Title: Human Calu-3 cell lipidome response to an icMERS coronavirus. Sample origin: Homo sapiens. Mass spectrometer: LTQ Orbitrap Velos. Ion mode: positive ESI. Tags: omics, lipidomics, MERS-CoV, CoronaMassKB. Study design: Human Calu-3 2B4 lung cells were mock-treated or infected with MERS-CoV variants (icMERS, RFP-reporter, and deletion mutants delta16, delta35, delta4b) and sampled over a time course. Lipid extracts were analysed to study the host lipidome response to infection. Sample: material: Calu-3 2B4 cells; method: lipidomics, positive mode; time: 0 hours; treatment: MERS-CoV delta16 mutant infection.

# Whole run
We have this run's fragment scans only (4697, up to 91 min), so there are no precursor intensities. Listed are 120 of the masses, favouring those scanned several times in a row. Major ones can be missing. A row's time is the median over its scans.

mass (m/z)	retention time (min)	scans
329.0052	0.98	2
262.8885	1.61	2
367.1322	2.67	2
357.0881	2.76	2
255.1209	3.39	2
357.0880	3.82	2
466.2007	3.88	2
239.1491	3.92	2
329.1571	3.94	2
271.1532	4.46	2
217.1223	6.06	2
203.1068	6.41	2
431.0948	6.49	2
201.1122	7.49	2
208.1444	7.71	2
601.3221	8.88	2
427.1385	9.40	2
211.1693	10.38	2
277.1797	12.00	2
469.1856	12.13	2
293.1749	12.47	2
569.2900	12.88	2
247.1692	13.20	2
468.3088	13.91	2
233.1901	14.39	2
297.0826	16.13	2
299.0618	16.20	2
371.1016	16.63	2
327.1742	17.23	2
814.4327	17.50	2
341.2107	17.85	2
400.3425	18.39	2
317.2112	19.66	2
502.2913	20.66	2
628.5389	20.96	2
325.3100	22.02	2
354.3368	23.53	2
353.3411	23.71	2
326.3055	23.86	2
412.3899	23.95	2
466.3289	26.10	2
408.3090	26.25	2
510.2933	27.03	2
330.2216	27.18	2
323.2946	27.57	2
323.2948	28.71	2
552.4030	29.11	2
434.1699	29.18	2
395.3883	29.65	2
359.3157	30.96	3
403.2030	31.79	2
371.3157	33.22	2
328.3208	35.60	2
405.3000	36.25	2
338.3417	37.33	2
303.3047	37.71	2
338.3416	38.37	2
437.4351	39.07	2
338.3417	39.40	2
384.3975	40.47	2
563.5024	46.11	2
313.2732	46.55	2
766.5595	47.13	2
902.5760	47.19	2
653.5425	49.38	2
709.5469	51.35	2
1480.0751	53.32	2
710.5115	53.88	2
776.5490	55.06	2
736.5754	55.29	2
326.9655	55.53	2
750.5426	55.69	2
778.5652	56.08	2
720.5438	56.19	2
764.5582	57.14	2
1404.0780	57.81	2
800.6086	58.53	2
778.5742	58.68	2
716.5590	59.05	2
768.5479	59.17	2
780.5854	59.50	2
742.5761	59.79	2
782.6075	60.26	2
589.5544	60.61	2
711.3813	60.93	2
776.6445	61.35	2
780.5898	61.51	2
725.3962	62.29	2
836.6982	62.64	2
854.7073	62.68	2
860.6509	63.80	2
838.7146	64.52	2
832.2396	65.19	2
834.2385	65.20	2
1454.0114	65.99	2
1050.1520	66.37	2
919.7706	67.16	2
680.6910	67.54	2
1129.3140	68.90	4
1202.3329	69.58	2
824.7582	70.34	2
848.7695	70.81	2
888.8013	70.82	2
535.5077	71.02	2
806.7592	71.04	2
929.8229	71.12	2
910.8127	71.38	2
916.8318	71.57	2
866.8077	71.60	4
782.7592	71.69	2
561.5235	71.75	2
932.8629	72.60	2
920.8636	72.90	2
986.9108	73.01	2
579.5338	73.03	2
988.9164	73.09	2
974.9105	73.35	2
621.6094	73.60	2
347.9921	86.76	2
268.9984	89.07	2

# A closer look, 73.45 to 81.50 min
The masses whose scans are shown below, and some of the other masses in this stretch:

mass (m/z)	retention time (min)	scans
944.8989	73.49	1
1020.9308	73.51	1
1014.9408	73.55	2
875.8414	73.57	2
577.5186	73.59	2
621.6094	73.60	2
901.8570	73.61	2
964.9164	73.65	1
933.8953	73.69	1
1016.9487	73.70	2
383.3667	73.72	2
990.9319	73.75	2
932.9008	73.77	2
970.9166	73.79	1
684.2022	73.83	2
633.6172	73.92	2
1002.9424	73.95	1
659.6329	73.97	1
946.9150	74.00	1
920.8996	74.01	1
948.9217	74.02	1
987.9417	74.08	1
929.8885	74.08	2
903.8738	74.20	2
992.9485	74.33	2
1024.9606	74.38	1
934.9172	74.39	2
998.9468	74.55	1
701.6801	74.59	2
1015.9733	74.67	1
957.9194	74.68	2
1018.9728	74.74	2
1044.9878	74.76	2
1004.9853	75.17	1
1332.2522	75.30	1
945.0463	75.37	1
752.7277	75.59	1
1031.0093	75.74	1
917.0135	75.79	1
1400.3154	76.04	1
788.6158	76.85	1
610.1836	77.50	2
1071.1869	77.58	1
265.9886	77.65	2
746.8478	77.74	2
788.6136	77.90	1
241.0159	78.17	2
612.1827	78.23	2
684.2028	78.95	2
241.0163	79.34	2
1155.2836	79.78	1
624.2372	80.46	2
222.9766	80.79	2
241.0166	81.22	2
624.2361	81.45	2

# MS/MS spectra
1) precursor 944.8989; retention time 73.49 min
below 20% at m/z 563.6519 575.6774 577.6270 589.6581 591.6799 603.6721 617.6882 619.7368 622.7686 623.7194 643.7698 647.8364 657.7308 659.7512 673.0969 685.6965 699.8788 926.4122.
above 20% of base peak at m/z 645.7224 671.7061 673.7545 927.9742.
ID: Tentative composition C61H118NO5+. This scan alone may not settle the call.

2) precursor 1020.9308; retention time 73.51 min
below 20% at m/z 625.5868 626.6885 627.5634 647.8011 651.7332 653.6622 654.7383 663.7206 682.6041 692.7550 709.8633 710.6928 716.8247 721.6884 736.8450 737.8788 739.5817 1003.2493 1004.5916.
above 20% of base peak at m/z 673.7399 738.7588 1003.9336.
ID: Tentative composition C67H122NO5+.

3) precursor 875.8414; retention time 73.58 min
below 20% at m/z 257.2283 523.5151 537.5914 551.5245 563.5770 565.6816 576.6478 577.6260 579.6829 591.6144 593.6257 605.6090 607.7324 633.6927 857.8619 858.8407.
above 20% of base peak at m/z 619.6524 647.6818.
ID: Composition C57H111O5+; not identified further. This scan alone may not settle the call. Much of the strong signal is not assigned to this ion.

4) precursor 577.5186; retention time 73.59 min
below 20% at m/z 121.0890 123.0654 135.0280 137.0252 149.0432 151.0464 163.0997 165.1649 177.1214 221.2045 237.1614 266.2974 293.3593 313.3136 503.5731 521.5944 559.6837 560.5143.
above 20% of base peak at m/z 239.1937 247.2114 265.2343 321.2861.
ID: Tentative composition C37H69O4+. This scan alone may not settle the call.

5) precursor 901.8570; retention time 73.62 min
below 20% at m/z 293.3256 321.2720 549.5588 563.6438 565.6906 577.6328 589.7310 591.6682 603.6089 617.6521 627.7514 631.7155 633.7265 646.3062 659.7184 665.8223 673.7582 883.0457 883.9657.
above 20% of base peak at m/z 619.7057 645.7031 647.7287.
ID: Composition C59H113O5+; not identified further. This scan alone may not settle the call.

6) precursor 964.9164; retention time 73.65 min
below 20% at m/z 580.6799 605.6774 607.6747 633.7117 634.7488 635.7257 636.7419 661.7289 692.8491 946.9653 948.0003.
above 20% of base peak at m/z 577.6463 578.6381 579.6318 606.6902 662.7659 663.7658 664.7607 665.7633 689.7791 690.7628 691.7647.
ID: Tentative composition C61H120NO6+. What was isolated is the M+2 isotope of that ion.

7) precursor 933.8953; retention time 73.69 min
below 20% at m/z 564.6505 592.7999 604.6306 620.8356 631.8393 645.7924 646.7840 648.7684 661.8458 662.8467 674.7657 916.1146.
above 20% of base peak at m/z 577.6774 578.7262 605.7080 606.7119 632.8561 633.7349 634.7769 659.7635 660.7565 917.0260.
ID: Tentative composition C59H117N2O5+. This scan alone may not settle the call.

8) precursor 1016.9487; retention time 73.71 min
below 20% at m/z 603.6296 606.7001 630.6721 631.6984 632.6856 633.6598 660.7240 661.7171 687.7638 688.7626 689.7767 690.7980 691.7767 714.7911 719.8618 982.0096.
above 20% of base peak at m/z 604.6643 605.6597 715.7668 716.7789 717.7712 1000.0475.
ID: Tentative composition C65H124NO6+. Class: Glycerolipids. What was isolated is the M+2 isotope of that ion.

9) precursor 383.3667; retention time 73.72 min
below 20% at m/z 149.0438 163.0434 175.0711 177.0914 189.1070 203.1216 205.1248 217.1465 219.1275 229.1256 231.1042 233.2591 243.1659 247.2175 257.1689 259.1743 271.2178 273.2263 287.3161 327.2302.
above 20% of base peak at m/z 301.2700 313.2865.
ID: Composition C28H47+; not identified further. This scan alone may not settle the call. Much of the strong signal is not assigned to this ion.

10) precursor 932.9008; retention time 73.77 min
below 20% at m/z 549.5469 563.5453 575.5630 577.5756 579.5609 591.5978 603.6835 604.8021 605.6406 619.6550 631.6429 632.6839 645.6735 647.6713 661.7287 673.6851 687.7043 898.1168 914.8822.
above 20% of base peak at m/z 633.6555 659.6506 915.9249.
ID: Fragments: 687.7043 C47H91O2+, 673.6851 C46H89O2+, 647.6713 C44H87O2+, 633.6555 C43H85O2+. Tentative composition C60H118NO5+.

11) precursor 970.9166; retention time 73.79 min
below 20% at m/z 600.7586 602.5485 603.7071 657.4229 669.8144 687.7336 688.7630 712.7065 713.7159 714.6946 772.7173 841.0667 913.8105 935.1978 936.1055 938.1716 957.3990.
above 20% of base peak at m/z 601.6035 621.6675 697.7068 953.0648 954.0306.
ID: Tentative composition C63H120NO5+. This scan alone may not settle the call.

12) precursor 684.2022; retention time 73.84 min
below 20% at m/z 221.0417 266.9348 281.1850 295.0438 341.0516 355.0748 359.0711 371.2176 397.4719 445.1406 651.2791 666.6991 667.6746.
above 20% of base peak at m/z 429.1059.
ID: Reads as siloxane background ion. This scan alone may not settle the call.

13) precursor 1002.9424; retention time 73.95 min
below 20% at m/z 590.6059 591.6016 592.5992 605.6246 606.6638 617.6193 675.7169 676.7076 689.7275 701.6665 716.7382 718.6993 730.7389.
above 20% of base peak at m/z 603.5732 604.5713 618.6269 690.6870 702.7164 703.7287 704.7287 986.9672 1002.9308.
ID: Fragment formulas: 704.7287 C47H94NO2+, 603.5732 C40H75O3+. Tentative composition C64H124NO6+.

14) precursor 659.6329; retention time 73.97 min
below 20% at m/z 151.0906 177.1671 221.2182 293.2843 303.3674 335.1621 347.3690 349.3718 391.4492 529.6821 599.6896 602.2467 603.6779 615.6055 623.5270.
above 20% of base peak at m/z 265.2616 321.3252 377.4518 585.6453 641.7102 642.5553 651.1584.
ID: Formula: undetermined. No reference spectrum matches.

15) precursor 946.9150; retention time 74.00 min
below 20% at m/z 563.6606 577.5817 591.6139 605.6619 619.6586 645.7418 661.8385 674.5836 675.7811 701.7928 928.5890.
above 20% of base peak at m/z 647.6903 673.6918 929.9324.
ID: Tentative composition C61H120NO5+. This scan alone may not settle the call.

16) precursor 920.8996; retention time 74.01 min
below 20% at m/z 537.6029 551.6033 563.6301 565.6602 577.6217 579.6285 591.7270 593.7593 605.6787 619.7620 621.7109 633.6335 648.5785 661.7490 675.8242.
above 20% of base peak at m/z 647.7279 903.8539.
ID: Tentative composition C59H118NO5+. This scan alone may not settle the call.

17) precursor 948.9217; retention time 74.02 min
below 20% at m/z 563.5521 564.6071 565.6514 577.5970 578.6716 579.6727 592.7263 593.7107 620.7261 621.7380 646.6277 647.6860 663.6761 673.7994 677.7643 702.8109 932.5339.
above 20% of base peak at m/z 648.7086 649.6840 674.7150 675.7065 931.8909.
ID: Tentative composition C61H120NO5+. What was isolated is the M+2 isotope of that ion.

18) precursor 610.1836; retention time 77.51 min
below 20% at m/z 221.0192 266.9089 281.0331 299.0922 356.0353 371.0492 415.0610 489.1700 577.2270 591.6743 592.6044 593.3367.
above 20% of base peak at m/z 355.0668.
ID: Reads as siloxane background ion. This scan alone may not settle the call.

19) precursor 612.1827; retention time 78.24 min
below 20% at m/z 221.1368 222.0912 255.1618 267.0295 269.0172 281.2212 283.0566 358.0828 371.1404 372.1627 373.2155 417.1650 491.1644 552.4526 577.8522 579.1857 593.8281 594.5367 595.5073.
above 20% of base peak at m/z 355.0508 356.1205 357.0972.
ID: Tentative formulas, best first: C29H30N3O12+ 0.10. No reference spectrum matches.

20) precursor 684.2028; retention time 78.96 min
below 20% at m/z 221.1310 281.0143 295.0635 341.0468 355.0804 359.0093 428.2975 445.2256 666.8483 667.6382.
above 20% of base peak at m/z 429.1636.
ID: Reads as siloxane background ion. This scan alone may not settle the call.

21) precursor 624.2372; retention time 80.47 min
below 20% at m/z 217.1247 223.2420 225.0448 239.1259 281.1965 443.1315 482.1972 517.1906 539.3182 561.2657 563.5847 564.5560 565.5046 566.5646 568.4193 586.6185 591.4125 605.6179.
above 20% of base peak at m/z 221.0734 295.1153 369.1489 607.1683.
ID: Reads as siloxane background ion. This scan alone may not settle the call.

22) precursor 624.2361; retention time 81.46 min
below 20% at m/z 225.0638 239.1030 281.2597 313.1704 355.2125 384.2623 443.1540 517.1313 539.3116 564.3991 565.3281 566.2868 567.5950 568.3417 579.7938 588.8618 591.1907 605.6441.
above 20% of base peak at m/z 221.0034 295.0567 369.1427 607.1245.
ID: Reads as siloxane background ion. This scan alone may not settle the call.

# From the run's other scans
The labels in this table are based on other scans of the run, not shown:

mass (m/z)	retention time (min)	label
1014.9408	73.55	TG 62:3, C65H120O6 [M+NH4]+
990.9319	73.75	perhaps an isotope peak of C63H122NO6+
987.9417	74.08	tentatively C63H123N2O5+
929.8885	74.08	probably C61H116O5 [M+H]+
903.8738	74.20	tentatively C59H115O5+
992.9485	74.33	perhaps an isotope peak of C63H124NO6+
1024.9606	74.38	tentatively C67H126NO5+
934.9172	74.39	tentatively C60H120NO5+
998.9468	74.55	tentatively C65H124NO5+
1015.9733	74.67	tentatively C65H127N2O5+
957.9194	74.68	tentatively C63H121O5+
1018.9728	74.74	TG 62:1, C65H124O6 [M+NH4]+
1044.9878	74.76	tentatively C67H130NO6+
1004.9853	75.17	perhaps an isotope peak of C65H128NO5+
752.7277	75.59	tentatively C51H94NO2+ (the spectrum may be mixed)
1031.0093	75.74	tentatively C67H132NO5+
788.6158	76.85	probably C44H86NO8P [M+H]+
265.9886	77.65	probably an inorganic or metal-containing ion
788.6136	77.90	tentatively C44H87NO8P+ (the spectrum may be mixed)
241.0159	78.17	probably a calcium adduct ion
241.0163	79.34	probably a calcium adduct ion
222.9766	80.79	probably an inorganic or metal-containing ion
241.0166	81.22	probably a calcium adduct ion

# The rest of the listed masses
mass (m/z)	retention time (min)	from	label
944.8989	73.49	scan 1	tentatively C61H118NO5+
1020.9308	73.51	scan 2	tentatively C67H122NO5+
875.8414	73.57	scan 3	probably C57H111O5+ (the spectrum may be mixed)
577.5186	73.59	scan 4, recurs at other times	tentatively C37H69O4+ (perhaps background, or a peak's tail)
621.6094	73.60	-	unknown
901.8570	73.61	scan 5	probably C59H113O5+
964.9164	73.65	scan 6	perhaps an isotope peak of C61H120NO6+
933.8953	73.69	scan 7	tentatively C59H117N2O5+
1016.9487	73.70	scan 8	perhaps an isotope peak of C65H124NO6+
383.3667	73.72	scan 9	probably C28H47+ (the spectrum may be mixed)
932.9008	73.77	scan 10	tentatively C60H118NO5+
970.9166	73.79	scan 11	tentatively C63H120NO5+
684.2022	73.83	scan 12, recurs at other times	probably a siloxane background ion (perhaps background, or a peak's tail)
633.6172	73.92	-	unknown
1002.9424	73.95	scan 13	tentatively C64H124NO6+
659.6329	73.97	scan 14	unknown
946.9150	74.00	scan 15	tentatively C61H120NO5+
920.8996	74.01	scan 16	tentatively C59H118NO5+
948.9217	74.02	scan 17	perhaps an isotope peak of C61H120NO5+
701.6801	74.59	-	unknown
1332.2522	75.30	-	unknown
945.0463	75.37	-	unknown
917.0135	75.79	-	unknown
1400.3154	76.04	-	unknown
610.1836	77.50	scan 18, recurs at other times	probably a siloxane background ion (perhaps background, or a peak's tail)
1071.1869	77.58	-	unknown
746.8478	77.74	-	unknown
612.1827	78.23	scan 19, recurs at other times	unknown (perhaps background, or a peak's tail)
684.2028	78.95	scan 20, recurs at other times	probably a siloxane background ion (perhaps background, or a peak's tail)
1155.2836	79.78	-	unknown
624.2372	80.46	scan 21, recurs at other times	probably a siloxane background ion (perhaps background, or a peak's tail)
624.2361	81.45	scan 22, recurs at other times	probably a siloxane background ion (perhaps background, or a peak's tail)